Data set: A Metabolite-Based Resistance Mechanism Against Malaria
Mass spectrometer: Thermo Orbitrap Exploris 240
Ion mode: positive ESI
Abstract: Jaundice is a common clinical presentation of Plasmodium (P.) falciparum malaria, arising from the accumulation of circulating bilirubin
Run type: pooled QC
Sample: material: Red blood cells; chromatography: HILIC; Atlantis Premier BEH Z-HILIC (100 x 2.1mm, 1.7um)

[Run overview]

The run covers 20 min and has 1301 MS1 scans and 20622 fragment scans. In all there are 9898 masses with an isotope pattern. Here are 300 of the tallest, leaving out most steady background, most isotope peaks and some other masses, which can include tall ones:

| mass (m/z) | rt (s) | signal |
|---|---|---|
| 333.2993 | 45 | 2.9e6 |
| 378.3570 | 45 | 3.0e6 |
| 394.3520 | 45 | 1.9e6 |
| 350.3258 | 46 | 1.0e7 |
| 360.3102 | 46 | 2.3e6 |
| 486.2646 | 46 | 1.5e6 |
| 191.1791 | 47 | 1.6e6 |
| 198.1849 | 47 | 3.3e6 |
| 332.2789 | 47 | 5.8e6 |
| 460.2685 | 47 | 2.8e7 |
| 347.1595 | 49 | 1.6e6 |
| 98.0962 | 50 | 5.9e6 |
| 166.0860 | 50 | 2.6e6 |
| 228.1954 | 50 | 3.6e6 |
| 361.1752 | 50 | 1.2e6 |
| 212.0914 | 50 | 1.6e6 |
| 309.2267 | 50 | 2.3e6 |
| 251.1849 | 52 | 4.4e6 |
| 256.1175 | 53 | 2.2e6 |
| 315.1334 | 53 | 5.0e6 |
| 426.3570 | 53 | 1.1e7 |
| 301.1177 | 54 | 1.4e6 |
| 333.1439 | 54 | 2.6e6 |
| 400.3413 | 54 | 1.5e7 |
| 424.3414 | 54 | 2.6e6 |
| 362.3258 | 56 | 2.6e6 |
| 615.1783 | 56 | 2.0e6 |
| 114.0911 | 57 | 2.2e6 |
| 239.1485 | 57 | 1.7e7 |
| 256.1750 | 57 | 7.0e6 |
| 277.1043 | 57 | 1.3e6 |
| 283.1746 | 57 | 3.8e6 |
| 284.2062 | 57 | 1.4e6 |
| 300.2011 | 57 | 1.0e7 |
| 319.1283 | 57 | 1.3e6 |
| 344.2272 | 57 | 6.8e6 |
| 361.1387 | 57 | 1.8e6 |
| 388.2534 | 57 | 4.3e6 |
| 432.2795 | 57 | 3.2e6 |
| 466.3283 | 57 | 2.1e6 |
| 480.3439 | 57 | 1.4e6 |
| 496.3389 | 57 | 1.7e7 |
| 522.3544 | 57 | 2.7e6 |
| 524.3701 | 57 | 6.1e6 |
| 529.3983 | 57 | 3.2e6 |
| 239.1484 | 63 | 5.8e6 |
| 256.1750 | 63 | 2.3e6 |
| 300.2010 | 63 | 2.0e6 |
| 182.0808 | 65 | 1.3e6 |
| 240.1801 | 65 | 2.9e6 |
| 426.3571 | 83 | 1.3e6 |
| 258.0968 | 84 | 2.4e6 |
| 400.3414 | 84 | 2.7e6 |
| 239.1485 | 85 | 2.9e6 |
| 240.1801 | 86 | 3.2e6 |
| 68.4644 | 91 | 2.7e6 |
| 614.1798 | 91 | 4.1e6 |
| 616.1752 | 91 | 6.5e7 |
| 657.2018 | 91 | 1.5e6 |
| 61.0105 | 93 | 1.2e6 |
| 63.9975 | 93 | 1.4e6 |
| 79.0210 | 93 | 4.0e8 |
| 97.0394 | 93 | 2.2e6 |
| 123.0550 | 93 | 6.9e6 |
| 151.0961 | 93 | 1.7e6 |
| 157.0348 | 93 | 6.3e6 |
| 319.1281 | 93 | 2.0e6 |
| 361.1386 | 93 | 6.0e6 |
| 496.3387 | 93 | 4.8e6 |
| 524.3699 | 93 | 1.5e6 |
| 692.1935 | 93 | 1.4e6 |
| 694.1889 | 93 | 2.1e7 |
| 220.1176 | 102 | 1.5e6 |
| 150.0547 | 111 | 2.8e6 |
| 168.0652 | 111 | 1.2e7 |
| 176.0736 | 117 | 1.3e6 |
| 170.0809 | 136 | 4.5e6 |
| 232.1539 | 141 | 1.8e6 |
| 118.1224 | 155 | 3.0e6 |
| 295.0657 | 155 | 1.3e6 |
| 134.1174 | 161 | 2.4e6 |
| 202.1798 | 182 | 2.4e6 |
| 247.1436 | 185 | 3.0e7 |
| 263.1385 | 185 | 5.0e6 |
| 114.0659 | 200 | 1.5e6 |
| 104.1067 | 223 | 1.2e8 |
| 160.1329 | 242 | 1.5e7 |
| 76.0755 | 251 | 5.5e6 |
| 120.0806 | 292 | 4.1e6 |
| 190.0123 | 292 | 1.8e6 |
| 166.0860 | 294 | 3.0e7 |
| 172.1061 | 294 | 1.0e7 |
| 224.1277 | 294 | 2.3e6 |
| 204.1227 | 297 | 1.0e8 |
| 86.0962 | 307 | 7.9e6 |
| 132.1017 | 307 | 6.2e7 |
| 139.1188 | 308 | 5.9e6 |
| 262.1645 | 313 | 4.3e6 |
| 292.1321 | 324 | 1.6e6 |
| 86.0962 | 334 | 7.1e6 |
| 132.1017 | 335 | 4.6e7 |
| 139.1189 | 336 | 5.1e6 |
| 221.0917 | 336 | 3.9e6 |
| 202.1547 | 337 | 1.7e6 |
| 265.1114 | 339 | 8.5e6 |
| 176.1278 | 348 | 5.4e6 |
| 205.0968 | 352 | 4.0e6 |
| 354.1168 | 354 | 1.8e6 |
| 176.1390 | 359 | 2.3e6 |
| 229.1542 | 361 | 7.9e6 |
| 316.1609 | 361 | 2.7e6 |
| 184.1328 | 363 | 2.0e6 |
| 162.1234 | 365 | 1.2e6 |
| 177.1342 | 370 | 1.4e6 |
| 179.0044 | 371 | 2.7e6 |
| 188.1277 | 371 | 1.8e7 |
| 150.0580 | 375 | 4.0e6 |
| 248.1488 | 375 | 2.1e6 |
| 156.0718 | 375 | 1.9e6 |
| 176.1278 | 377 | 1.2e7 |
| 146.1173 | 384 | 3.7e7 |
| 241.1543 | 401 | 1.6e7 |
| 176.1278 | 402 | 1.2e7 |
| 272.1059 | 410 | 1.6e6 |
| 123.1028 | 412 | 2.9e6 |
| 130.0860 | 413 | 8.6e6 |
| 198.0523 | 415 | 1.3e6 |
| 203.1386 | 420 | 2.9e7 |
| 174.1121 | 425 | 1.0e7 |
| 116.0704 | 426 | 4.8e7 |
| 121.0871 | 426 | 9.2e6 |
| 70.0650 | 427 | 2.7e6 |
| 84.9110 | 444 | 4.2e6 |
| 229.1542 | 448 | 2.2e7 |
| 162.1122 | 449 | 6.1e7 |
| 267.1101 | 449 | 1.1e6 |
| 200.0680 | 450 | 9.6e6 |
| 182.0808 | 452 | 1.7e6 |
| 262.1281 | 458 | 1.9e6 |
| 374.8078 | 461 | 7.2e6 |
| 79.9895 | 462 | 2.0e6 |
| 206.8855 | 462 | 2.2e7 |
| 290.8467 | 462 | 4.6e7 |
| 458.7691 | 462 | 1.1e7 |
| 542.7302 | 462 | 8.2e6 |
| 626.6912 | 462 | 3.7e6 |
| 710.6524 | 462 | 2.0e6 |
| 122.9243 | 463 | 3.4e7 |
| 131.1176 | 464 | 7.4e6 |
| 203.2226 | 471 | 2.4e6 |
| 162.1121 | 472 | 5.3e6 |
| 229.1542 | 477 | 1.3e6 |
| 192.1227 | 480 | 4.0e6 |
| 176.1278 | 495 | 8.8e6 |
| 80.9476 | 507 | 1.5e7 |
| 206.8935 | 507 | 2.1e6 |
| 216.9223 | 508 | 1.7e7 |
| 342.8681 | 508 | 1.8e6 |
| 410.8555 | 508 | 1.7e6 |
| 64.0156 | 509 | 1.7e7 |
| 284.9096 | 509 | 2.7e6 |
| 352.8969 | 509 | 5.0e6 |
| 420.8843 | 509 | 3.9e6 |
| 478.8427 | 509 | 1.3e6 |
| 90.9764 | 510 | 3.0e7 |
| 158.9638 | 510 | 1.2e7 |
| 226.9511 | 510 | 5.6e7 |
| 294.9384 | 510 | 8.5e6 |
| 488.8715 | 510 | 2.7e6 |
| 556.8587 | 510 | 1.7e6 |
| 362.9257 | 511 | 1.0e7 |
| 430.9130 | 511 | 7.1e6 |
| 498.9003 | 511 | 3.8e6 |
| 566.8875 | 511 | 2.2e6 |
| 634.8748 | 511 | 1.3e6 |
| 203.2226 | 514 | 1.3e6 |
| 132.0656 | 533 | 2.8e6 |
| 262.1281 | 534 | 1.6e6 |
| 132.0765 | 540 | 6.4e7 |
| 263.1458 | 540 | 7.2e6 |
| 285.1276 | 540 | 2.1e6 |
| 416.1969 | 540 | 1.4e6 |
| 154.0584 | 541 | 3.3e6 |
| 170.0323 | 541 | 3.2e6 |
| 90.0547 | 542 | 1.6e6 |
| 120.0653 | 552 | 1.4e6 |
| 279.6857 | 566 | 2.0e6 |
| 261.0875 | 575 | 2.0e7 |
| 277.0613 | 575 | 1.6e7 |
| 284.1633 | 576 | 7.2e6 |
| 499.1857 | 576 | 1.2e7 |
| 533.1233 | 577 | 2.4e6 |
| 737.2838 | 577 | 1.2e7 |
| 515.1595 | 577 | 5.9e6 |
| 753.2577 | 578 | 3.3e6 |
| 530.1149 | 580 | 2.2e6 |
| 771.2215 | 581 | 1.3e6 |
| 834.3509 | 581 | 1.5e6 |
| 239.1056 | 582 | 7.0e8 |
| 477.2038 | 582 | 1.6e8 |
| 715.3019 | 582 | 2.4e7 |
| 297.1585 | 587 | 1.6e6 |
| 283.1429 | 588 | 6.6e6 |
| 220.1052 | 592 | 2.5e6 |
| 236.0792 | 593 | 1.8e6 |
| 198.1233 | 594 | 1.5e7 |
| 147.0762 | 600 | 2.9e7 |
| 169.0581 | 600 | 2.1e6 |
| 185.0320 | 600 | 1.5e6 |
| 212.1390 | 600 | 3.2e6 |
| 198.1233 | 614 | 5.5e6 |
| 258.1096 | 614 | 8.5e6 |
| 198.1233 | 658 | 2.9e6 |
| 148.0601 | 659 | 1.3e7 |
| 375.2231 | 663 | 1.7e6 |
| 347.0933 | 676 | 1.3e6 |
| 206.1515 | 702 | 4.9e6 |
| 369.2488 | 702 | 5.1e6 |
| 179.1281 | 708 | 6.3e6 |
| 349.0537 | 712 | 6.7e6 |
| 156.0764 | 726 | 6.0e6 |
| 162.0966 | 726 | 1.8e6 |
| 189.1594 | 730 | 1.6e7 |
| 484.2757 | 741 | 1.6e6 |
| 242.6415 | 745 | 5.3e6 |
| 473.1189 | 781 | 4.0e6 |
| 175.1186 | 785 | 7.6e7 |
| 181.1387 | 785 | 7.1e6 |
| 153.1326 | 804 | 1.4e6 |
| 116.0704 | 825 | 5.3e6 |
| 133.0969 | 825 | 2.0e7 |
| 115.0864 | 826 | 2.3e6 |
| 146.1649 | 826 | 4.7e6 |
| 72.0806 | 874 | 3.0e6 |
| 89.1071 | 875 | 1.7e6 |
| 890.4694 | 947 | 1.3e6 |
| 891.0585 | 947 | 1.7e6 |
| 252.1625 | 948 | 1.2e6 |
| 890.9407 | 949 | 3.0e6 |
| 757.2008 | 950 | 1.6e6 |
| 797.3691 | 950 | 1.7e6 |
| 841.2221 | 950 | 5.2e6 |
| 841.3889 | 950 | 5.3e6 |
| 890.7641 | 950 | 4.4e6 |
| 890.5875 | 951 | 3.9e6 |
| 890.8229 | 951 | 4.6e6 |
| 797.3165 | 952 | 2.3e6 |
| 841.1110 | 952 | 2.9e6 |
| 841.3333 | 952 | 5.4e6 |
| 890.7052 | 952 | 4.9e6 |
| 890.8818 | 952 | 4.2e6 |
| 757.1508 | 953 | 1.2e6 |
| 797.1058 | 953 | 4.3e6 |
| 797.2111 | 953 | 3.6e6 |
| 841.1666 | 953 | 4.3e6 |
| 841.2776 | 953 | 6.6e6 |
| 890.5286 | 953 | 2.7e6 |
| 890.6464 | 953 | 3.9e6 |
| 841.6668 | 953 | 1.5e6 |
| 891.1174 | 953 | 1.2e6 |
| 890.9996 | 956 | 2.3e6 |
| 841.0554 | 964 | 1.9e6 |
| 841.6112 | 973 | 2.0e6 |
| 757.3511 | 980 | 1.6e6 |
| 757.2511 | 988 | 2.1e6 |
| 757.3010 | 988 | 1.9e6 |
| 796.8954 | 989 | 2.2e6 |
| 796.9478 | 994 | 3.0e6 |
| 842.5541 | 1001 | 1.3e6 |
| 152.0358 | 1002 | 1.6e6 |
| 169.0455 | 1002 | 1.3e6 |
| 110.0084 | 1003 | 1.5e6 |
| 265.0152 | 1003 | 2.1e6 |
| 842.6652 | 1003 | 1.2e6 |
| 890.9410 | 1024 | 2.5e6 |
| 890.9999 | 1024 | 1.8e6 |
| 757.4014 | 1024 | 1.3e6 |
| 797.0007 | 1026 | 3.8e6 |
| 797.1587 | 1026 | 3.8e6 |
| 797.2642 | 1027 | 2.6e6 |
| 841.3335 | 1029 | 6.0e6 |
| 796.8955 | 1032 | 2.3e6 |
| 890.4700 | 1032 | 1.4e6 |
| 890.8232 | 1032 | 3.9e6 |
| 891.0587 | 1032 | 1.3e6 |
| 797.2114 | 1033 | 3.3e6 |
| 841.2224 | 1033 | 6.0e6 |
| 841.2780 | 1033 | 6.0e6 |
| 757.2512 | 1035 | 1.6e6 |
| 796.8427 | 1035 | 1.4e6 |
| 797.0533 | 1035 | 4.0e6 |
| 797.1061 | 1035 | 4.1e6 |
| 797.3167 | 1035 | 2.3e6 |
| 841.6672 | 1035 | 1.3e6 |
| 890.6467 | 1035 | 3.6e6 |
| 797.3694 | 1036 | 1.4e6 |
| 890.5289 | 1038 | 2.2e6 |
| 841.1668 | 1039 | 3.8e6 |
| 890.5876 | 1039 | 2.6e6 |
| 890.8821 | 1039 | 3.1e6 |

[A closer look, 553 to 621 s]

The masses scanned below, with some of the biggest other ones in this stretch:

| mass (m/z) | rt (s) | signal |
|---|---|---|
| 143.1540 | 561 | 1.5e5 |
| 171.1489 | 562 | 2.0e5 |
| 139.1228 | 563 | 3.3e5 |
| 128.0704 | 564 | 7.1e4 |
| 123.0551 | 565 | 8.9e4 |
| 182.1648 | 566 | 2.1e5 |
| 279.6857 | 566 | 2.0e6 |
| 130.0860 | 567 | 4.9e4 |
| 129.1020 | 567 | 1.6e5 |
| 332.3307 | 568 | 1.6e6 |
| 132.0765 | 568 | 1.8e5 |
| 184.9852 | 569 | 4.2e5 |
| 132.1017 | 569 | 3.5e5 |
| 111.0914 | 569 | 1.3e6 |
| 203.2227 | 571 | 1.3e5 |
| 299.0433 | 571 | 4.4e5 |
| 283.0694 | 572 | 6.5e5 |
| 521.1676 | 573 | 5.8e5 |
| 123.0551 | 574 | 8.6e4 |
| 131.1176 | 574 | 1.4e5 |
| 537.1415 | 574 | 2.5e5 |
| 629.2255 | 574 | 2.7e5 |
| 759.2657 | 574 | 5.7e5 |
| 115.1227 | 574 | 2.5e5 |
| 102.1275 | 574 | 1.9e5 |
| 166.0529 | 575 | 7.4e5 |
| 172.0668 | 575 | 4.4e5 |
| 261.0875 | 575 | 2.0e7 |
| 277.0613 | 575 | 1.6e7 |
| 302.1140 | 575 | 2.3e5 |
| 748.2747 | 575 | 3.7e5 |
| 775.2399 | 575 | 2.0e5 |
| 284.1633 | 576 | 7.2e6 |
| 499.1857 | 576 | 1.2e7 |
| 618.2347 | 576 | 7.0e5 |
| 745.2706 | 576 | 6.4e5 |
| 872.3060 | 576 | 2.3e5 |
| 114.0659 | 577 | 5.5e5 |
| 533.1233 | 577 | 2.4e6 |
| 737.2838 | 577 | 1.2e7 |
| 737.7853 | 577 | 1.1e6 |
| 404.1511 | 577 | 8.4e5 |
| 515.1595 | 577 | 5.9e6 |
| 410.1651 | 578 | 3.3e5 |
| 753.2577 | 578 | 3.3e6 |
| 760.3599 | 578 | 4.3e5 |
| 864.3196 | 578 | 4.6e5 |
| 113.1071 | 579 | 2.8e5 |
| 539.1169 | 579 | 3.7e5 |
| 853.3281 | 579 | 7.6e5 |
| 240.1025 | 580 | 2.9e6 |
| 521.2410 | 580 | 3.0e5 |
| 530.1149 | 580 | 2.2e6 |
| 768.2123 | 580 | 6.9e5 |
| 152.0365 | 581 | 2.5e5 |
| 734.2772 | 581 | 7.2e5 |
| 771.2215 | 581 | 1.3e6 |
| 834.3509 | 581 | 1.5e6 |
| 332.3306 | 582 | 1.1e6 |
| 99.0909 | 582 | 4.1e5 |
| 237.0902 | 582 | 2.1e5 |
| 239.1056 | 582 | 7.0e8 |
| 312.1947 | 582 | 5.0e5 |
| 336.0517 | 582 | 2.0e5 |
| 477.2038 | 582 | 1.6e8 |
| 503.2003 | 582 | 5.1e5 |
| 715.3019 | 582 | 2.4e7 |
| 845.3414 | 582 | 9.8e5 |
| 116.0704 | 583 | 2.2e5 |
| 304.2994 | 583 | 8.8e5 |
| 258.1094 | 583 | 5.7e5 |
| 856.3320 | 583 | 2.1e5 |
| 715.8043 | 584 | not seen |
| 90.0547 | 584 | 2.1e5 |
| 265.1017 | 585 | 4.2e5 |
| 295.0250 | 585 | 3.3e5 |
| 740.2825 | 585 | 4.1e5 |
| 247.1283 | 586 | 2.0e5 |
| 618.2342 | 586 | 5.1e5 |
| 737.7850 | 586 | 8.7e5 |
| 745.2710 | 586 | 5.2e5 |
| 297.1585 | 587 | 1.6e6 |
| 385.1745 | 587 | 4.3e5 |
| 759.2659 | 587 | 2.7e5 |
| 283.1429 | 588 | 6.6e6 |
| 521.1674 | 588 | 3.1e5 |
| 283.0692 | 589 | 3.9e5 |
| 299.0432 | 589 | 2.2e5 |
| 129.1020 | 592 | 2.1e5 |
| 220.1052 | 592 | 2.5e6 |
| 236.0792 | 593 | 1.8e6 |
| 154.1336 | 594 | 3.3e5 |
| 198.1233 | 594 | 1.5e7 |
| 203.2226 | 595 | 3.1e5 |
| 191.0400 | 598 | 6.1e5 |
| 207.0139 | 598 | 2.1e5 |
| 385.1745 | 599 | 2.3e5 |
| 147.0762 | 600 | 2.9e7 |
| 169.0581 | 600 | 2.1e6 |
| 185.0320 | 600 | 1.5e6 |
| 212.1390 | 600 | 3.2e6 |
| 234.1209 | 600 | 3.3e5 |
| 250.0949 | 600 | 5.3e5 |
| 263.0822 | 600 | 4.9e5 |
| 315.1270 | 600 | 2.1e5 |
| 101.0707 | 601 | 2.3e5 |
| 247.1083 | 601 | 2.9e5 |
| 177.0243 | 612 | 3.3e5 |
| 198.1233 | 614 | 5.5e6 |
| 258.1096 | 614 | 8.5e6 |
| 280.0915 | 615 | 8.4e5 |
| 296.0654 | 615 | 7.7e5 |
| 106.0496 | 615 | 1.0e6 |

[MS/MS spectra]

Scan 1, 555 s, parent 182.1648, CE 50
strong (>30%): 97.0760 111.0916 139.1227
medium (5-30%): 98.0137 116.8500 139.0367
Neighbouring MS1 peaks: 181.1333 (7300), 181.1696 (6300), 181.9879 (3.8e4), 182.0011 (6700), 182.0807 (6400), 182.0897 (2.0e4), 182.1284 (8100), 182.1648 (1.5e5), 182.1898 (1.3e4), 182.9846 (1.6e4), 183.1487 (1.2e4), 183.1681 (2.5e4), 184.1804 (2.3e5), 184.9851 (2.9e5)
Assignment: The ion is C10H20N3+.
Peak formulas, by exact mass:
  m/z 139.1227 C8H15N2+ loss of C2H5N
  m/z 111.0916 C6H11N2+ loss of C4H9N
  m/z 97.0760 C5H9N2+ loss of C5H11N

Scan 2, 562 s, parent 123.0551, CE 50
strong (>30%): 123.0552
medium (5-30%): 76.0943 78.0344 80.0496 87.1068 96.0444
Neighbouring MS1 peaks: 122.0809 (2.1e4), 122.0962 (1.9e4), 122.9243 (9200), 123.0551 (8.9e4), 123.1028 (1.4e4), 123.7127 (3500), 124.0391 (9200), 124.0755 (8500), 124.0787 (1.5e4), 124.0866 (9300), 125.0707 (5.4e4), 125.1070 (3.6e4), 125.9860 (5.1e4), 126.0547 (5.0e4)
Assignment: Likely formula C6H6N2O ([M+H]+, ion C6H7N2O+).
Possible structures for C6H6N2O [M+H]+ (probability):
  Nicotinamide, NC(=O)c1cccnc1, p=0.49
  Isonicotinamide, NC(=O)c1ccncc1, p=0.16
  4H-pyrrolo[1,2-e][1,2,5]oxadiazine, C1=NOc2cccn2C1, p=0.05
  other, p=0.30
Peak formulas, by exact mass:
  m/z 123.0552 precursor
  m/z 96.0444 C5H6NO+ loss of HCN
  m/z 80.0496 C5H6N+ loss of HNCO
  m/z 78.0344 C5H4N+ loss of CH3NO

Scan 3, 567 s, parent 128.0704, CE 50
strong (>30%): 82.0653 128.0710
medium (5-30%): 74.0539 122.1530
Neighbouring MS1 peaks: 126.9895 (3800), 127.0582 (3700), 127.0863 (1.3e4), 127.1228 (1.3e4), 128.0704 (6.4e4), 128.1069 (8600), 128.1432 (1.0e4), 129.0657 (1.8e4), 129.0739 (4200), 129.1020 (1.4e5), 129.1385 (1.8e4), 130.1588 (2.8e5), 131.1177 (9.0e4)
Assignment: The ion is C6H10NO2+. Likely class: Carboxylic acids and derivatives.
Possible structures for C6H9NO2 [M+H]+ (probability):
  2,3,4,5-tetrahydropyridine-2-carboxylic acid, O=C(O)C1CCCC=N1, p=0.07
  4-Methylene-proline, C=C1CNC(C(=O)O)C1, p=0.04
  other, p=0.89
Peak formulas, by exact mass:
  m/z 128.0710 precursor
  m/z 82.0653 C5H8N+ loss of CH2O2

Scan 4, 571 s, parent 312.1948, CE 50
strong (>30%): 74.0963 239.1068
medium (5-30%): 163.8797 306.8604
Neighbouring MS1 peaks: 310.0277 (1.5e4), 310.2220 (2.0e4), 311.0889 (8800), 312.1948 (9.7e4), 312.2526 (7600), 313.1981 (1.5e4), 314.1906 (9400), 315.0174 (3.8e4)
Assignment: Best ion formula, uncertain: C20H26NO2+. This scan alone may not settle the call.
Possible structures for C20H25NO2 [M+H]+ (probability):
  4-(diethylamino)-2,2-diphenylbutanoic acid, CCN(CC)CCC(C(=O)O)(c1ccccc1)c1ccccc1, p=0.12
  other, p=0.88
Peak formulas, by exact mass:
  m/z 239.1068 C16H15O2+ loss of C4H11N
  m/z 74.0963 C4H12N+

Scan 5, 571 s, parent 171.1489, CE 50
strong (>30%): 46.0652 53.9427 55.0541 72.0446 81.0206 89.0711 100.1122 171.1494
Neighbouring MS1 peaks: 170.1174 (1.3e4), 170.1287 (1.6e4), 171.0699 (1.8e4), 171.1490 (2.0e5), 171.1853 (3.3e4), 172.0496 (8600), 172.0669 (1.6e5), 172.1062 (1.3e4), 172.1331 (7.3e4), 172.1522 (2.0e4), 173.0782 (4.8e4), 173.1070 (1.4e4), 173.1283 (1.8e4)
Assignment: Likely 3-Cyclohexyl-1,1-dimethylurea, CN(C)C(=O)NC1CCCCC1 (C9H18N2O, [M+H]+). Likely class: Organic carbonic acids and derivatives.
Possible structures for C9H18N2O [M+H]+ (probability):
  3-Cyclohexyl-1,1-dimethylurea, CN(C)C(=O)NC1CCCCC1, p=0.88
  other, p=0.12
Peak formulas, by exact mass:
  m/z 171.1494 precursor
  m/z 100.1122 C6H14N+ (*NC1CCCCC1)
  m/z 89.0711 C3H9N2O+ loss of C6H10
  m/z 72.0446 C3H6NO+ loss of C6H13N
  m/z 55.0541 C4H7+
  m/z 46.0652 C2H8N+

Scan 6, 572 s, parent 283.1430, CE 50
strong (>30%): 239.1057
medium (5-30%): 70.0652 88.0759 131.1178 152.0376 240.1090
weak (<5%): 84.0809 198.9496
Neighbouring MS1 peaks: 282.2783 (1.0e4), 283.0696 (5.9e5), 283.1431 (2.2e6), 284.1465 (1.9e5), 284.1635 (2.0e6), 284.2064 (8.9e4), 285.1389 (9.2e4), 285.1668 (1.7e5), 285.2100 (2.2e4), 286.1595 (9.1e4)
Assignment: Small ions: 131.1178 C6H15N2O+, 88.0759 C4H10NO+, 70.0652 C4H8N+. Tentative formulas, best first: C17H19N2O2+, score 0.23.

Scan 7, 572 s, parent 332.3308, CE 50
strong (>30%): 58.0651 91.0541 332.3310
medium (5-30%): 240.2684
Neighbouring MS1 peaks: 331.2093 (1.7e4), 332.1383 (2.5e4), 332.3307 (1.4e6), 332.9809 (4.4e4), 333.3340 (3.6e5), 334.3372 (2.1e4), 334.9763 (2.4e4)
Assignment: Benzyl-dimethyl-tetradecylammonium, CCCCCCCCCCCCCC[N+](C)(C)Cc1ccccc1 or a close isomer (C23H42N, [M]+). Likely class: Benzene and substituted derivatives.
Peak formulas, by exact mass:
  m/z 332.3310 precursor
  m/z 240.2684 C16H34N+ loss of C7H8
  m/z 91.0541 C7H7+
  m/z 58.0651 C3H8N+

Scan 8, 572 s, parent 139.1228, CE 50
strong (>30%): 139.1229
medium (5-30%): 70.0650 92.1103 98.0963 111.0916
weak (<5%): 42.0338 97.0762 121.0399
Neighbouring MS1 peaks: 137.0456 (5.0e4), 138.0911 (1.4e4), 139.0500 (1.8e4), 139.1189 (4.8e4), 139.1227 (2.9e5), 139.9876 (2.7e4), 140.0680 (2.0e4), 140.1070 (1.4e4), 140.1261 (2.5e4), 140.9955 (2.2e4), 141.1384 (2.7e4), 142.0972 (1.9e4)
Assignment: The ion is C8H15N2+.
Peak formulas, by exact mass:
  m/z 139.1229 precursor
  m/z 111.0916 C6H11N2+ loss of C2H4
  m/z 98.0963 C6H12N+ loss of C2H3N
  m/z 97.0762 C5H9N2+ loss of C3H6
  m/z 70.0650 C4H8N+ loss of C4H7N
  m/z 42.0338 C2H4N+ loss of C6H11N

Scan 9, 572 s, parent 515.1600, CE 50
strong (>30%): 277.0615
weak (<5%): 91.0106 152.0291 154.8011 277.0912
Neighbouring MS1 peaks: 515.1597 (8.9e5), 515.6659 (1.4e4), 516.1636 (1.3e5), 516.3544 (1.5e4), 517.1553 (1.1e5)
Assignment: The ion is C16H36KN4O8S2+. Another ion of the same compound would help confirm this.

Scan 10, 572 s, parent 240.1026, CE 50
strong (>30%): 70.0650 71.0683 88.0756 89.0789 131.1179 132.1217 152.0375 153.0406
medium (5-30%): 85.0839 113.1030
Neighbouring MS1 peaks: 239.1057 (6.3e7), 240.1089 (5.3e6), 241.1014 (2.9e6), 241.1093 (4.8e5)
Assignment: Small ions: 131.1179 C6H15N2O+, 88.0756 C4H10NO+, 70.0650 C4H8N+. The spectrum may be mixed.

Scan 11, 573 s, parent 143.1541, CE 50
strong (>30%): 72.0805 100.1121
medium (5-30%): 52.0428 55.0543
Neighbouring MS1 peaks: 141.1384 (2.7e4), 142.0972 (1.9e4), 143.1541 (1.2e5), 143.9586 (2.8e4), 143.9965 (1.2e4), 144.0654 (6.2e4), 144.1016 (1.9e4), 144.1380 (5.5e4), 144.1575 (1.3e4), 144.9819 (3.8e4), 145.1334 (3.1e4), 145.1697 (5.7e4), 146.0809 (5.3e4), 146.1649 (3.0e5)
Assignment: The ion is C8H19N2+.
Peak formulas, by exact mass:
  m/z 100.1121 C6H14N+ loss of C2H5N
  m/z 72.0805 C4H10N+ loss of C4H9N
  m/z 55.0543 C4H7+ loss of C4H12N2

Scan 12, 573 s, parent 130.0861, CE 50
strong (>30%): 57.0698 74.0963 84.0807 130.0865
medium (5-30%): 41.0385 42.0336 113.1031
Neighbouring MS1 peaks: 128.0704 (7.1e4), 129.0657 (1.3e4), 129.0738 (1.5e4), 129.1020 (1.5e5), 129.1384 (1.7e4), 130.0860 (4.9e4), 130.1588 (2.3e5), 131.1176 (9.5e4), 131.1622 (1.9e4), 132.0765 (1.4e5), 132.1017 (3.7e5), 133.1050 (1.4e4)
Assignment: Likely formula C6H11NO2 ([M+H]+, ion C6H12NO2+).
Possible structures for C6H11NO2 [M+H]+ (probability):
  Pipecolic acid, O=C(O)C1CCCCN1, p=0.21
  2-imino-4-methylpentanoic acid, CC(C)CC(=N)C(=O)O, p=0.03
  other, p=0.76
Peak formulas, by exact mass:
  m/z 130.0865 precursor
  m/z 84.0807 C5H10N+ loss of CH2O2
  m/z 74.0963 C4H12N+ loss of C2O2
  m/z 57.0698 C4H9+ loss of C2H3NO2
  m/z 42.0336 C2H4N+ loss of C4H8O2
  m/z 41.0385 C3H5+ loss of C3H7NO2

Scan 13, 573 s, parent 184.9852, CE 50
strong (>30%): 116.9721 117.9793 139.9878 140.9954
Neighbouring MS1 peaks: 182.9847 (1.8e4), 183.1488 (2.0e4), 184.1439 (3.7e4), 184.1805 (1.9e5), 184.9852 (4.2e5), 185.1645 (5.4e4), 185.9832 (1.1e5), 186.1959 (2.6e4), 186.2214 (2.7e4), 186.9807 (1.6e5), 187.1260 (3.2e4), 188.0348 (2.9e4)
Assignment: Likely inorganic or metal-containing ion.

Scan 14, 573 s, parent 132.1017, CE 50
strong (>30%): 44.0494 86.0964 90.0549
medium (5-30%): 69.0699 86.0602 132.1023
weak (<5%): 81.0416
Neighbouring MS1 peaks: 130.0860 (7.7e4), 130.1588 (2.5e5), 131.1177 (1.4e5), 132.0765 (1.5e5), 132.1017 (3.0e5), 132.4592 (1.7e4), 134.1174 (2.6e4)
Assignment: Likely Leucine, CC(C)CC(N)C(=O)O or a close isomer (C6H13NO2, [M+H]+). Likely class: Carboxylic acids and derivatives.
Peak formulas, by exact mass:
  m/z 132.1023 precursor
  m/z 90.0549 C3H8NO2+ loss of C3H6
  m/z 86.0964 C5H12N+ loss of CH2O2
  m/z 86.0602 C4H8NO+ loss of C2H6O
  m/z 69.0699 C5H9+ loss of CH5NO2
  m/z 44.0494 C2H6N+ loss of C4H8O2

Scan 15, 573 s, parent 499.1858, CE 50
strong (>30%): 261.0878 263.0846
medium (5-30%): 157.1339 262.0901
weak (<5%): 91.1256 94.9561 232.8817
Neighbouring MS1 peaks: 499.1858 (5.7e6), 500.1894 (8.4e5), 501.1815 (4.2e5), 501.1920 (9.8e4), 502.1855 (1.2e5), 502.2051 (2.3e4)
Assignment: Appears at about the same time as scan 9, and together they fit one molecule, C16H36N4O8S2, as [M+K]+ there and [M+Na]+ here. So this ion is probably C16H36N4NaO8S2+.
Peak formulas, by exact mass:
  m/z 157.1339 C8H17N2O+

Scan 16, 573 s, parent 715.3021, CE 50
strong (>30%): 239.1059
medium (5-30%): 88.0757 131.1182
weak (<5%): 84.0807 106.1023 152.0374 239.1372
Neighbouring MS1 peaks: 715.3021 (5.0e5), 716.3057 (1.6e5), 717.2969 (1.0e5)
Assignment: Formula only (level 4): C39H41F3N6O2S, [M+H]+.
Peak formulas, by exact mass:
  m/z 131.1182 C6H15N2O+
  m/z 88.0757 C4H10NO+

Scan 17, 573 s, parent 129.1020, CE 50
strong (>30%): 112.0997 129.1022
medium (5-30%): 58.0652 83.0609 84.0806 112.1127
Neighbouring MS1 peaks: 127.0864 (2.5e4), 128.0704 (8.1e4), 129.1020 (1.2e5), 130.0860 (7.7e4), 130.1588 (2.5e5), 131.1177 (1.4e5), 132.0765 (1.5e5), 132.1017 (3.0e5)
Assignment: The ion is C6H13N2O+.
Possible structures for C6H12N2O [M+H]+ (probability):
  1-oxido-4-aza-1-azoniabicyclo[2.2.2]octane, [O-][N+]12CCN(CC1)CC2, p=0.22
  6-hydroxy-1,6-diazabicyclo[3.2.1]octane, ON1CN2CCCC1C2, p=0.04
  other, p=0.74
Peak formulas, by exact mass:
  m/z 129.1022 precursor
  m/z 84.0806 C5H10N+ loss of CH3NO
  m/z 83.0609 C4H7N2+ loss of C2H6O
  m/z 58.0652 C3H8N+ loss of C3H5NO

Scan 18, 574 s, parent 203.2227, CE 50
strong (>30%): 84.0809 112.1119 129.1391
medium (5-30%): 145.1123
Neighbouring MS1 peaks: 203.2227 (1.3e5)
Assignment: Likely Spermine, NCCCNCCCCNCCCN (C10H26N4, [M+H]+). Much of the strong signal is not assigned to this ion.

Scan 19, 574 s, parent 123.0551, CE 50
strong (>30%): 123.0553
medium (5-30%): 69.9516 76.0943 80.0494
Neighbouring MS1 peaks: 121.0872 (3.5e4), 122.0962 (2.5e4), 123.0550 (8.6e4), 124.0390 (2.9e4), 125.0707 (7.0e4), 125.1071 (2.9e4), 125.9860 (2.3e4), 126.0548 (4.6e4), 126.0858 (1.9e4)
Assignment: Likely formula C6H6N2O ([M+H]+, ion C6H7N2O+).
Possible structures for C6H6N2O [M+H]+ (probability):
  Nicotinamide, NC(=O)c1cccnc1, p=0.48
  Isonicotinamide, NC(=O)c1ccncc1, p=0.09
  4H-pyrrolo[1,2-e][1,2,5]oxadiazine, C1=NOc2cccn2C1, p=0.07
  other, p=0.36
Peak formulas, by exact mass:
  m/z 123.0553 precursor
  m/z 80.0494 C5H6N+ loss of HNCO

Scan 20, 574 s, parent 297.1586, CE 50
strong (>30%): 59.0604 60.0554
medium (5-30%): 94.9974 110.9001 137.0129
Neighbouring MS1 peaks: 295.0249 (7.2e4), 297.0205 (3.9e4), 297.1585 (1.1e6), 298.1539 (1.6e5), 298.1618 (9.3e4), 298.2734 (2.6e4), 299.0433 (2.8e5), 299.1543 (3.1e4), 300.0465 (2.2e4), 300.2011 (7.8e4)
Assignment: Best ion formula, uncertain: C18H21N2O2+. This scan alone may not settle the call. Much of the strong signal is not assigned to this ion.

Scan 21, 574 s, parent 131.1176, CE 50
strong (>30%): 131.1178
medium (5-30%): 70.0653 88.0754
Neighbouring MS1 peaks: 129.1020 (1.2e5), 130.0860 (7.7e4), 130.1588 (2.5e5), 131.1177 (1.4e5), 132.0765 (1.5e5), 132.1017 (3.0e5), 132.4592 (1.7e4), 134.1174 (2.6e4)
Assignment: Likely formula C6H14N2O ([M+H]+, ion C6H15N2O+).
Possible structures for C6H14N2O [M+H]+ (probability):
  1-Piperazineethanol, OCCN1CCNCC1, p=0.15
  other, p=0.85
Peak formulas, by exact mass:
  m/z 131.1178 precursor
  m/z 88.0754 C4H10NO+ loss of C2H5N
  m/z 70.0653 C4H8N+ loss of C2H7NO

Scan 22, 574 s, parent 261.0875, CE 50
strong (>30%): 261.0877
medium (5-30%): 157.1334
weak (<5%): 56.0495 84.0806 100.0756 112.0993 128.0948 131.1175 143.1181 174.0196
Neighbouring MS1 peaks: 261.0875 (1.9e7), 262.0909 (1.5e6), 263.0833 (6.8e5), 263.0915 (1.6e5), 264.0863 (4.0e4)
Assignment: Best structure, with high confidence: 4-(2-Hydroxyethyl)-1-piperazineethanesulfonic acid, O=S(=O)(O)CCN1CCN(CCO)CC1 (C8H18N2O4S, [M+Na]+). Likely class: Diazinanes.
Possible structures for C8H18N2O4S [M+Na]+ (probability):
  4-(2-Hydroxyethyl)-1-piperazineethanesulfonic acid, O=S(=O)(O)CCN1CCN(CCO)CC1, p=0.98
  other, p=0.02
Peak formulas, by exact mass:
  m/z 261.0877 precursor
  m/z 174.0196 C4H9NNaO3S+ loss of C4H9NO
  m/z 157.1334 C8H17N2O+ (*CCN1CCN(CCO)CC1)
  m/z 143.1181 C7H15N2O+ (*CN1CCN(CCO)CC1)
  m/z 131.1175 C6H15N2O+ (*N1CCN(CCO)CC1)
  m/z 100.0756 C5H10NO+
  m/z 84.0806 C5H10N+
  m/z 56.0495 C3H6N+

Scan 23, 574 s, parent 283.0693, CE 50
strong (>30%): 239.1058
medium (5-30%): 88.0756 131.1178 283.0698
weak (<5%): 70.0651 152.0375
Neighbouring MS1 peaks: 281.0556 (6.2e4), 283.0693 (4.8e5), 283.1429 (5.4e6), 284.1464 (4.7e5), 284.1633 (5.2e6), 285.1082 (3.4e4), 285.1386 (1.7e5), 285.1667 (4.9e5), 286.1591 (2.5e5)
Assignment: Appears at about the same time as scan 22, and the two masses fit one molecule, C8H18N2O4S, as [M+Na]+ there and [M+2Na-H]+ here. From this scan alone: Small ions: 131.1178 C6H15N2O+, 88.0756 C4H10NO+. The spectrum may be mixed.

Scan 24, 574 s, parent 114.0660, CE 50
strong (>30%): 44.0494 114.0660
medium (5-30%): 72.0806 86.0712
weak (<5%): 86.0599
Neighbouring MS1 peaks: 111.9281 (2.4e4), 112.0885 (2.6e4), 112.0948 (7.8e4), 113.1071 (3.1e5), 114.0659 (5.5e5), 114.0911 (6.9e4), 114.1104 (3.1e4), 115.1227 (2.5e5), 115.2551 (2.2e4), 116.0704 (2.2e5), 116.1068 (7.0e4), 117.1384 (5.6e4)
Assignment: Likely Creatinine, CN1CC(=O)NC1=N (C4H7N3O, [M+H]+). Likely class: Carboxylic acids and derivatives.
Possible structures for C4H7N3O [M+H]+ (probability):
  Creatinine, CN1CC(=O)NC1=N, p=0.87
  other, p=0.13
Peak formulas, by exact mass:
  m/z 114.0660 precursor
  m/z 86.0712 C3H8N3+ loss of CO
  m/z 44.0494 C2H6N+ loss of C2H2N2O

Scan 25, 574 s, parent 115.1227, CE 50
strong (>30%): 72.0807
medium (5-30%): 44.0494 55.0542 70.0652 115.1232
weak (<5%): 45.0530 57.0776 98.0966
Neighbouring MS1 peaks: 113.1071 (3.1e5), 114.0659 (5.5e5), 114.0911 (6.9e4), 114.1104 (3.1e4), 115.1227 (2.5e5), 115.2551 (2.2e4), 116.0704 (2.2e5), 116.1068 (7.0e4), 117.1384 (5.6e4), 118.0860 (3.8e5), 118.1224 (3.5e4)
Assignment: Likely formula C6H14N2 ([M+H]+, ion C6H15N2+).
Possible structures for C6H14N2 [M+H]+ (probability):
  2,4,5-trimethylimidazolidine, CC1NC(C)C(C)N1, p=0.05
  2-methyl-1,3-diazepane, CC1NCCCCN1, p=0.04
  N'-ethenylbutane-1,4-diamine, C=CNCCCCN, p=0.04
  2-(aziridin-1-yl)-2-methylpropan-1-amine, CC(C)(CN)N1CC1, p=0.03
  other, p=0.84
Peak formulas, by exact mass:
  m/z 115.1232 precursor
  m/z 72.0807 C4H10N+ loss of C2H5N
  m/z 70.0652 C4H8N+ loss of C2H7N
  m/z 55.0542 C4H7+ loss of C2H8N2
  m/z 44.0494 C2H6N+ loss of C4H9N

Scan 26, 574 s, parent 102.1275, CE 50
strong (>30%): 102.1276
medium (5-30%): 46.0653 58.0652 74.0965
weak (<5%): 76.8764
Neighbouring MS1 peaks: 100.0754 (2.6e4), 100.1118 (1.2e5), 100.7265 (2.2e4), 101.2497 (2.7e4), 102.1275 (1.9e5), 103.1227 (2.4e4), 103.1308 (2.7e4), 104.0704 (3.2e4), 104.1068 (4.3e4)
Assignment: Likely Triethylamine, CCN(CC)CC (C6H15N, [M+H]+). Likely class: Organonitrogen compounds.
Possible structures for C6H15N [M+H]+ (probability):
  Triethylamine, CCN(CC)CC, p=0.71
  other, p=0.29
Peak formulas, by exact mass:
  m/z 102.1276 precursor
  m/z 74.0965 C4H12N+ loss of C2H4
  m/z 58.0652 C3H8N+ loss of C3H8
  m/z 46.0653 C2H8N+ loss of C4H8

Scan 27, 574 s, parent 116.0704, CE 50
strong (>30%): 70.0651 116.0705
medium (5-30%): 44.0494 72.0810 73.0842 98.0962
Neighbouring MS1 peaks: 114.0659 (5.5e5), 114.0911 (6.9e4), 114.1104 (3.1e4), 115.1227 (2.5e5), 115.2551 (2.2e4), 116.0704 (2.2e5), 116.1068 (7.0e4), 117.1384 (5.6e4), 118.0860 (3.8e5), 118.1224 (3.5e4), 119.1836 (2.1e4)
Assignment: Best structure, with high confidence: Proline, O=C(O)C1CCCN1 (C5H9NO2, [M+H]+). Likely class: Carboxylic acids and derivatives.
Possible structures for C5H9NO2 [M+H]+ (probability):
  Proline, O=C(O)C1CCCN1, p=0.95
  other, p=0.05
Peak formulas, by exact mass:
  m/z 116.0705 precursor
  m/z 72.0810 C4H10N+ loss of CO2
  m/z 70.0651 C4H8N+ pyrrolinium (proline/pyrrolidine immonium)
  m/z 44.0494 C2H6N+ loss of C3H4O2

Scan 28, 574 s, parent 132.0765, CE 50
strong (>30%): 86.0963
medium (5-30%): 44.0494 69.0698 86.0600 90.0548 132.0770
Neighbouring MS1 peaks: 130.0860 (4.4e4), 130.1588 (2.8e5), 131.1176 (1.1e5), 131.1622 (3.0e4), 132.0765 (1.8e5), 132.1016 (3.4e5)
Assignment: The ion is C4H10N3O2+. Much of the strong signal is not assigned to this ion. The spectrum may be mixed.

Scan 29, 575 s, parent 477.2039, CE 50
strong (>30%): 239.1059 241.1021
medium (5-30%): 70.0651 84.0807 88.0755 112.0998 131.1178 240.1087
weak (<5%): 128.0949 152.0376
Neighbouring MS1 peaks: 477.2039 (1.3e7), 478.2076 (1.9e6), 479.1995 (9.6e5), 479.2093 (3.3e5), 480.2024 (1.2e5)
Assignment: Appears at about the same time as scan 9, and the two masses fit one molecule, C16H36N4O8S2, as [M+K]+ there and [M+H]+ here. That would make the ion C16H37N4O8S2+.
Peak formulas, by exact mass:
  m/z 241.1021 C7H17N2O7+
  m/z 131.1178 C6H15N2O+
  m/z 88.0755 C4H10NO+
  m/z 84.0807 C5H10N+
  m/z 70.0651 C4H8N+

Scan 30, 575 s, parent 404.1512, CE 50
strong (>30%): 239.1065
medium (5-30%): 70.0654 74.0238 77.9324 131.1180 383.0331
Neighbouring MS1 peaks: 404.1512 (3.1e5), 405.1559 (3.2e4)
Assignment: Small ions: 131.1180 C6H15N2O+, 74.0238 C2H4NO2+, 70.0654 C4H8N+. Tentative formulas, best first: C23H23N3O2P+, score 0.16.

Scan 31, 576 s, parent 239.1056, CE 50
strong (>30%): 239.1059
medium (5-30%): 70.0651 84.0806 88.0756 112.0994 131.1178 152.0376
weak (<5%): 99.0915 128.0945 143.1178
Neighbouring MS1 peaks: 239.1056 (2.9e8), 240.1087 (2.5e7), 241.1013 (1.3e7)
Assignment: [M+H]+, C8H18N2O4S, O=S(=O)([O-])CCN1CC[NH+](CCO)CC1, 4-(2-Hydroxyethyl)-1-piperazineethanesulfonic acid [level 2] A positional isomer or stereoisomer could give the same spectrum. Compound class: Organoheterocyclic compounds / Diazinanes.
Peak formulas, by exact mass:
  m/z 239.1059 precursor
  m/z 152.0376 C4H10NO3S+ loss of C4H9NO
  m/z 143.1178 C7H15N2O+ loss of CH4O3S
  m/z 131.1178 C6H15N2O+
  m/z 99.0915 C5H11N2+
  m/z 88.0756 C4H10NO+
  m/z 84.0806 C5H10N+
  m/z 70.0651 C4H8N+

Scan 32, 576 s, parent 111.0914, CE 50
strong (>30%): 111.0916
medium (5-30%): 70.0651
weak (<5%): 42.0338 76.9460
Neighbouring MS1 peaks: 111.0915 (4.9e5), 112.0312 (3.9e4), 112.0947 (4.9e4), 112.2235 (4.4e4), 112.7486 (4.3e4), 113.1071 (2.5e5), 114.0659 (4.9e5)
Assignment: The ion is C6H11N2+.
Peak formulas, by exact mass:
  m/z 111.0916 precursor
  m/z 70.0651 C4H8N+ loss of C2H3N
  m/z 42.0338 C2H4N+ loss of C4H7N

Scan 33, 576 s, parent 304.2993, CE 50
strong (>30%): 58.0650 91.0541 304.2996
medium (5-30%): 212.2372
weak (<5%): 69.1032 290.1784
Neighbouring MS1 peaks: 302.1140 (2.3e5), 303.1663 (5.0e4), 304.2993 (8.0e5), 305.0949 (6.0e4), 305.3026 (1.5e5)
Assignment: The ion is C21H38N+. Likely class: Benzene and substituted derivatives.
Peak formulas, by exact mass:
  m/z 304.2996 precursor
  m/z 212.2372 C14H30N+ loss of C7H8
  m/z 91.0541 C7H7+
  m/z 58.0650 C3H8N+

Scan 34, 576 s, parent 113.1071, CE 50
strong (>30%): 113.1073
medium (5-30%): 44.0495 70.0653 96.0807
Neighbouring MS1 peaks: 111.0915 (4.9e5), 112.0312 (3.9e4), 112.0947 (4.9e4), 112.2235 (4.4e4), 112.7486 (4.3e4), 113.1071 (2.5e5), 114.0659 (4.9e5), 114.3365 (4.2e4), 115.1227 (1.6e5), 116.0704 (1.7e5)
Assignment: The ion is C6H13N2+.
Possible structures for C6H12N2 [M+H]+ (probability):
  2,4,5-trimethyl-2,3-dihydro-1H-imidazole, CC1=C(C)NC(C)N1, p=0.03
  5,6-dimethyl-1,2,3,6-tetrahydropyrazine, CC1=NCCNC1C, p=0.03
  1,2,3,6,7,8-hexahydro-1,4-diazocine, C1=NCCNCCC1, p=0.03
  1-[(2R)-pyrrolidin-2-yl]ethanimine, CC(=N)C1CCCN1, p=0.03
  other, p=0.88
Peak formulas, by exact mass:
  m/z 113.1073 precursor
  m/z 96.0807 C6H10N+ loss of NH3
  m/z 70.0653 C4H8N+ loss of C2H5N
  m/z 44.0495 C2H6N+ loss of C4H7N

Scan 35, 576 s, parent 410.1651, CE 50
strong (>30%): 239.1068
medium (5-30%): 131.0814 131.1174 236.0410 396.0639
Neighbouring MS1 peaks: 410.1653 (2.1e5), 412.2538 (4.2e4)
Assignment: Small ions: 131.1174 C6H15N2O+, 131.0814 C5H11N2O2+.

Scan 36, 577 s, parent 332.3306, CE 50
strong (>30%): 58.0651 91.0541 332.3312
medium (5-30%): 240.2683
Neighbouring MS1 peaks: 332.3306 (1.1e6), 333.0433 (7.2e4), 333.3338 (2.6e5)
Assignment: Benzyl-dimethyl-tetradecylammonium, CCCCCCCCCCCCCC[N+](C)(C)Cc1ccccc1 or a close isomer (C23H42N, [M]+). Likely class: Benzene and substituted derivatives.
Peak formulas, by exact mass:
  m/z 332.3312 precursor
  m/z 240.2683 C16H34N+ loss of C7H8
  m/z 91.0541 C7H7+
  m/z 58.0651 C3H8N+

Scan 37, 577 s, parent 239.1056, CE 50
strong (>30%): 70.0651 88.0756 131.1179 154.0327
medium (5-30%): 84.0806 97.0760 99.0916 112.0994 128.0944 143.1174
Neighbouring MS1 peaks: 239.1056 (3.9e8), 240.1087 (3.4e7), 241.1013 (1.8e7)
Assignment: Level 3: C8H18N2O4S | [M+H]+ | 4-(2-Hydroxyethyl)-1-piperazineethanesulfonic acid or isomer | O=S(=O)([O-])CCN1CC[NH+](CCO)CC1. (Diazinanes).
Peak formulas, by exact mass:
  m/z 143.1174 C7H15N2O+ loss of CH4O3S
  m/z 131.1179 C6H15N2O+
  m/z 99.0916 C5H11N2+
  m/z 97.0760 C5H9N2+
  m/z 88.0756 C4H10NO+
  m/z 84.0806 C5H10N+
  m/z 70.0651 C4H8N+

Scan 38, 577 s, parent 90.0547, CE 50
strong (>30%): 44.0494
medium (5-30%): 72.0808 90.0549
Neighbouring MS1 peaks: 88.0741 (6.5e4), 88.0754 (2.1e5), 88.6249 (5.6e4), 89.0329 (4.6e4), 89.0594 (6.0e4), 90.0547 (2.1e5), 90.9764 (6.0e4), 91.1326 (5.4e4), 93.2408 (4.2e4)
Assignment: The ion is C3H8NO2+. Likely class: Carboxylic acids and derivatives. Possibly formed in the source.
Peak formulas, by exact mass:
  m/z 90.0549 precursor
  m/z 44.0494 C2H6N+ loss of CH2O2

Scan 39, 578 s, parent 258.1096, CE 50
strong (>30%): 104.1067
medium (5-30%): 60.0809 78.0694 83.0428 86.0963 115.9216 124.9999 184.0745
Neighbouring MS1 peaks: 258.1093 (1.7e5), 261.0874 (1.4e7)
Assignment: [M]+ of Glycero-3-phosphocholine (C8H21NO6P); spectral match. C[N+](C)(C)CCOP(=O)(O)OCC(O)CO Regioisomers cannot be ruled out by MS2. Compound class: Glycerophospholipids.
Peak formulas, by exact mass:
  m/z 124.9999 C2H6O4P+
  m/z 104.1067 C5H14NO+
  m/z 86.0963 C5H12N+
  m/z 60.0809 C3H10N+

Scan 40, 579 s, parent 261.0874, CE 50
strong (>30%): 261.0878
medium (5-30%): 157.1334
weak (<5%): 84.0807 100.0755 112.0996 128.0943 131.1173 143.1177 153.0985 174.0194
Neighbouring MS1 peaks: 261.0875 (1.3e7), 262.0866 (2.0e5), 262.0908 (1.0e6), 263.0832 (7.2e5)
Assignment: Best structure, with high confidence: 4-(2-Hydroxyethyl)-1-piperazineethanesulfonic acid, O=S(=O)(O)CCN1CCN(CCO)CC1 (C8H18N2O4S, [M+Na]+). Likely class: Diazinanes.
Possible structures for C8H18N2O4S [M+Na]+ (probability):
  4-(2-Hydroxyethyl)-1-piperazineethanesulfonic acid, O=S(=O)(O)CCN1CCN(CCO)CC1, p=0.98
  other, p=0.02
Peak formulas, by exact mass:
  m/z 261.0878 precursor
  m/z 174.0194 C4H9NNaO3S+ loss of C4H9NO
  m/z 157.1334 C8H17N2O+ (*CCN1CCN(CCO)CC1)
  m/z 143.1177 C7H15N2O+ (*CN1CCN(CCO)CC1)
  m/z 131.1173 C6H15N2O+ (*N1CCN(CCO)CC1)
  m/z 100.0755 C5H10NO+
  m/z 84.0807 C5H10N+

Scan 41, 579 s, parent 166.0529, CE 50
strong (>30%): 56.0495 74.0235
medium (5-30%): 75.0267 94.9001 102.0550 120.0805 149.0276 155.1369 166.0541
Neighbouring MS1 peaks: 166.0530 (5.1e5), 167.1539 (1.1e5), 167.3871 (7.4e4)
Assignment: Putatively Methionine sulfoxide (C5H11NO3S, [M+H]+): OC(=O)C(N)CCS(C)=O No standard was run, so an isomer is possible. Class: Organic acids and derivatives > Carboxylic acids and derivatives.
Peak formulas, by exact mass:
  m/z 166.0541 precursor
  m/z 102.0550 C4H8NO2+ (*CCC(N)C(=O)O)
  m/z 74.0235 C2H4NO2+ loss of C3H8OS
  m/z 56.0495 C3H6N+

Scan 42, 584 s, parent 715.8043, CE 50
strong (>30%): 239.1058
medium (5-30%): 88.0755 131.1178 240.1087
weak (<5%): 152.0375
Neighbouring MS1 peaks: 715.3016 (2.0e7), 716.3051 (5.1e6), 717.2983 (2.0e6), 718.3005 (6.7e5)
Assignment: Small ions: 131.1178 C6H15N2O+, 88.0755 C4H10NO+.

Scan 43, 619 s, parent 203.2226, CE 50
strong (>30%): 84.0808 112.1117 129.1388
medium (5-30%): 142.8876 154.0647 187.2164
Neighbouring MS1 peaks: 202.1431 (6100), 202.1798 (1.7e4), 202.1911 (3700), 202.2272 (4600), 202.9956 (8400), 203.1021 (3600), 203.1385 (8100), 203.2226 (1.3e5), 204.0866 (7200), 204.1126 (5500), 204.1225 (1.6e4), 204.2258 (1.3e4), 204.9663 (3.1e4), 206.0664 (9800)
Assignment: The ion is C10H27N4+. This scan alone may not settle the call. Much of the strong signal is not assigned to this ion.

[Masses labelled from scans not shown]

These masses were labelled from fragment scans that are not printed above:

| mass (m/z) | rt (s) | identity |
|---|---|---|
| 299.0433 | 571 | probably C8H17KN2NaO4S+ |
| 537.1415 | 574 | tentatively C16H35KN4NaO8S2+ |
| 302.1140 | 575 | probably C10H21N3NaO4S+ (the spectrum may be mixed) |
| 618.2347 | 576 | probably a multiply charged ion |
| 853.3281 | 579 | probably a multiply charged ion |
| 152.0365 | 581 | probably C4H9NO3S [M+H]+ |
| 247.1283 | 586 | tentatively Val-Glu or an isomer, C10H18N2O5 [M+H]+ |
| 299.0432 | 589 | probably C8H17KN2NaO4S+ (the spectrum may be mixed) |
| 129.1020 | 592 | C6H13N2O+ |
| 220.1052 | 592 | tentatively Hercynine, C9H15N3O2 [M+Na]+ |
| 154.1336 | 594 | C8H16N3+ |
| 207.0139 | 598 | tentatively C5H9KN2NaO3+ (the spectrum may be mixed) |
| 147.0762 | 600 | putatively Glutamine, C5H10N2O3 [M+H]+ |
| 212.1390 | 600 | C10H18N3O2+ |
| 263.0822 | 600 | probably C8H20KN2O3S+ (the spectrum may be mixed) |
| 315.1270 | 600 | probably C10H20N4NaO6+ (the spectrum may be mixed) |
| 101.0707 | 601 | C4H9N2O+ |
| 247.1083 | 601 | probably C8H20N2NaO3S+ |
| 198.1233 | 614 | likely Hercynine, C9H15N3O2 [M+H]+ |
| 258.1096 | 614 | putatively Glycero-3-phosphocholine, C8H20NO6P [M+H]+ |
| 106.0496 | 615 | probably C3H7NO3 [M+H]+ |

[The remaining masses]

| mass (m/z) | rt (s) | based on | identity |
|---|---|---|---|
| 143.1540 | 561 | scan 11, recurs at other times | C8H19N2+ (perhaps background, or a peak's tail) |
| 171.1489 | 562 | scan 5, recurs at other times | likely 3-Cyclohexyl-1,1-dimethylurea, C9H18N2O [M+H]+ (perhaps background, or a peak's tail) |
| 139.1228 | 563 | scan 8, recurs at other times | C8H15N2+ (perhaps background, or a peak's tail) |
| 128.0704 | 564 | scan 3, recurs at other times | C6H10NO2+ (perhaps background, or a peak's tail) |
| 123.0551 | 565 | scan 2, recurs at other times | probably C6H6N2O [M+H]+ (perhaps background, or a peak's tail) |
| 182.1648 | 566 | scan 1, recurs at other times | C10H20N3+ (perhaps background, or a peak's tail) |
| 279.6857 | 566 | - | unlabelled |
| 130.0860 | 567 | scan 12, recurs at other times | probably C6H11NO2 [M+H]+ (perhaps background, or a peak's tail) |
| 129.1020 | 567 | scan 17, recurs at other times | C6H13N2O+ (perhaps background, or a peak's tail) |
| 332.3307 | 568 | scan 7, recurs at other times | Benzyl-dimethyl-tetradecylammonium or an isomer, C23H42N [M]+, usually a lab contaminant (perhaps background, or a peak's tail) |
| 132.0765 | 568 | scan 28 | probably C4H10N3O2+ (the spectrum may be mixed) |
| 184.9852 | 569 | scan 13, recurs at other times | probably an inorganic or metal-containing ion (perhaps background, or a peak's tail) |
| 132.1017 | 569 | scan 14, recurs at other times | likely Leucine or an isomer, C6H13NO2 [M+H]+ (perhaps background, or a peak's tail) |
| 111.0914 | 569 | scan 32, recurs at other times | C6H11N2+ (perhaps background, or a peak's tail) |
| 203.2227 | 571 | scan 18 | likely Spermine, C10H26N4 [M+H]+ (the spectrum may be mixed) |
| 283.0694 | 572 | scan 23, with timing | probably [M+2Na-H]+ of the molecule that gives 261.0875 (C8H18N2O4S), usually a lab contaminant |
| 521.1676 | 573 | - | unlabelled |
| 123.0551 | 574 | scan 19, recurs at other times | probably C6H6N2O [M+H]+ (perhaps background, or a peak's tail) |
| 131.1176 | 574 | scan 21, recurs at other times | probably C6H14N2O [M+H]+ (perhaps background, or a peak's tail) |
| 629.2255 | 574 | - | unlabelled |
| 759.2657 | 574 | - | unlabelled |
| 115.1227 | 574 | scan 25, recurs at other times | probably C6H14N2 [M+H]+ (perhaps background, or a peak's tail) |
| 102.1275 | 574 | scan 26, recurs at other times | likely Triethylamine, C6H15N [M+H]+, usually a lab contaminant (perhaps background, or a peak's tail) |
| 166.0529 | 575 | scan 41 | putatively Methionine sulfoxide, C5H11NO3S [M+H]+ |
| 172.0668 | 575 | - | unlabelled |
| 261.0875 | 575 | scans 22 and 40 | 4-(2-Hydroxyethyl)-1-piperazineethanesulfonic acid, C8H18N2O4S [M+Na]+, usually a lab contaminant |
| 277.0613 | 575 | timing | probably [M+K]+ of the molecule that gives 261.0875 (C8H18N2O4S), usually a lab contaminant |
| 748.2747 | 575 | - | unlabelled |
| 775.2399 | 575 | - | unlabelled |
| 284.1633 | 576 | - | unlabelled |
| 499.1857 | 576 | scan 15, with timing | probably [2M+Na]+ of the molecule that gives 261.0875 (C8H18N2O4S), usually a lab contaminant |
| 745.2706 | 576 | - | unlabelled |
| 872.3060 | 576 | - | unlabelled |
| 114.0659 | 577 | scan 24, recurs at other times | likely Creatinine, C4H7N3O [M+H]+ (perhaps background, or a peak's tail) |
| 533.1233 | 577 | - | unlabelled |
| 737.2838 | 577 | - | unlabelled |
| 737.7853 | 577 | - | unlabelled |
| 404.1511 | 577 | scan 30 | unlabelled |
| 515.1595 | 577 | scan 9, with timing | probably [2M+K]+ of the molecule that gives 261.0875 (C8H18N2O4S), usually a lab contaminant |
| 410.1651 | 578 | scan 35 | unlabelled |
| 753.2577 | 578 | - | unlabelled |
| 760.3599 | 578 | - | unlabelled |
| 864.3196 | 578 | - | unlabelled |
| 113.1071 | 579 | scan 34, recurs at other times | C6H13N2+ (perhaps background, or a peak's tail) |
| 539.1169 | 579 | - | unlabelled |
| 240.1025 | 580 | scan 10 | unlabelled |
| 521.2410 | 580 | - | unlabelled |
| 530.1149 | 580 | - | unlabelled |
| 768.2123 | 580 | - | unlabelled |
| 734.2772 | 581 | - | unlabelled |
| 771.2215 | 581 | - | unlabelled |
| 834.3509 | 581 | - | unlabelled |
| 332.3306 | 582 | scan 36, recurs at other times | Benzyl-dimethyl-tetradecylammonium or an isomer, C23H42N [M]+, usually a lab contaminant (perhaps background, or a peak's tail) |
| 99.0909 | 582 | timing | probably an in-source fragment of the molecule that gives 239.1056 (C8H18N2O4S), usually a lab contaminant |
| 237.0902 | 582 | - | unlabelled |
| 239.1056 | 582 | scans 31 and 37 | putatively 4-(2-Hydroxyethyl)-1-piperazineethanesulfonic acid, C8H18N2O4S [M+H]+, usually a lab contaminant |
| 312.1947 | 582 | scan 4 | tentatively C20H26NO2+ |
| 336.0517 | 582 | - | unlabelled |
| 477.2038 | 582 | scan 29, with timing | probably [2M+H]+ of the molecule that gives 239.1056 (C8H18N2O4S), usually a lab contaminant |
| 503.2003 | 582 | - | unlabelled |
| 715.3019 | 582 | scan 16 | probably C39H41F3N6O2S [M+H]+ |
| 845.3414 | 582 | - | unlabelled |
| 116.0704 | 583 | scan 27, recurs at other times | Proline, C5H9NO2 [M+H]+ (perhaps background, or a peak's tail) |
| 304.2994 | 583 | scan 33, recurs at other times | C21H38N+ (perhaps background, or a peak's tail) |
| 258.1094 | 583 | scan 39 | putatively Glycero-3-phosphocholine, C8H21NO6P [M]+ |
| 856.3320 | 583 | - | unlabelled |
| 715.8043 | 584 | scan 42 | unlabelled |
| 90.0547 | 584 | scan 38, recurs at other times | C3H8NO2+ (perhaps background, or a peak's tail) |
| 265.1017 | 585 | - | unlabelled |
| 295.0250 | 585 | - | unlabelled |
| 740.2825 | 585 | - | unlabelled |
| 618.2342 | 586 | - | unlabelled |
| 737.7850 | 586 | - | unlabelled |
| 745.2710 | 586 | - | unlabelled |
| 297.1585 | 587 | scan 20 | tentatively C18H21N2O2+ (the spectrum may be mixed) |
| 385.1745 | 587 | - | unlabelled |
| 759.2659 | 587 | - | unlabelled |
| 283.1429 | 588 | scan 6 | unlabelled |
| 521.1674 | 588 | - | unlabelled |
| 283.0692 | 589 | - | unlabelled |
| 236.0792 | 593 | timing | probably [M+K]+ of the molecule that gives 220.1052 (tentatively Hercynine) |
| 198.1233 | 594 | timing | probably [M+H]+ of the molecule that gives 220.1052 (tentatively Hercynine) |
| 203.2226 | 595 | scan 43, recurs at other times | probably C10H27N4+ (the spectrum may be mixed) (perhaps background, or a peak's tail) |
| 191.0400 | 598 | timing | probably [M+2Na-H]+ of the molecule that gives 147.0762 (putatively Glutamine) |
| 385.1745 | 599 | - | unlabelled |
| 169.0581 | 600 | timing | probably [M+Na]+ of the molecule that gives 147.0762 (putatively Glutamine) |
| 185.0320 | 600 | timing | probably [M+K]+ of the molecule that gives 147.0762 (putatively Glutamine) |
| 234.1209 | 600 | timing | probably [M+Na]+ of the molecule that gives 212.1390 (C10H17N3O2) |
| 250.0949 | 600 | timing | probably [M+K]+ of the molecule that gives 212.1390 (C10H17N3O2) |
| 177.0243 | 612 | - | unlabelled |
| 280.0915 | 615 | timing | probably [M+Na]+ of the molecule that gives 258.1096 (putatively Glycero-3-phosphocholine) |
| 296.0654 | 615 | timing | probably [M+K]+ of the molecule that gives 258.1096 (putatively Glycero-3-phosphocholine) |

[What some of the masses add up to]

- At 575 s, 5 masses probably come from one molecule, 4-(2-Hydroxyethyl)-1-piperazineethanesulfonic acid (C8H18N2O4S), usually a lab contaminant: 261.0875 [M+Na]+, 277.0613 [M+K]+, 283.0694 [M+2Na-H]+, 499.1857 [2M+Na]+ and 515.1595 [2M+K]+.
- At 582 s, 3 masses probably come from one molecule, putatively 4-(2-Hydroxyethyl)-1-piperazineethanesulfonic acid (C8H18N2O4S), usually a lab contaminant: 239.1056 [M+H]+, 477.2038 [2M+H]+ and 99.0909 fragment.
- At 592 s, 3 masses probably come from one molecule, tentatively Hercynine (C9H15N3O2): 220.1052 [M+Na]+, 198.1233 [M+H]+ and 236.0792 [M+K]+.
- At 600 s, 4 masses probably come from one molecule, putatively Glutamine (C5H10N2O3): 147.0762 [M+H]+, 169.0581 [M+Na]+, 185.0320 [M+K]+ and 191.0400 [M+2Na-H]+.
- At 600 s, 3 masses probably come from one molecule, C10H17N3O2: 212.1390 [M+H]+, 234.1209 [M+Na]+ and 250.0949 [M+K]+.
- At 614 s, 3 masses probably come from one molecule, putatively Glycero-3-phosphocholine (C8H20NO6P): 258.1096 [M+H]+, 280.0915 [M+Na]+ and 296.0654 [M+K]+.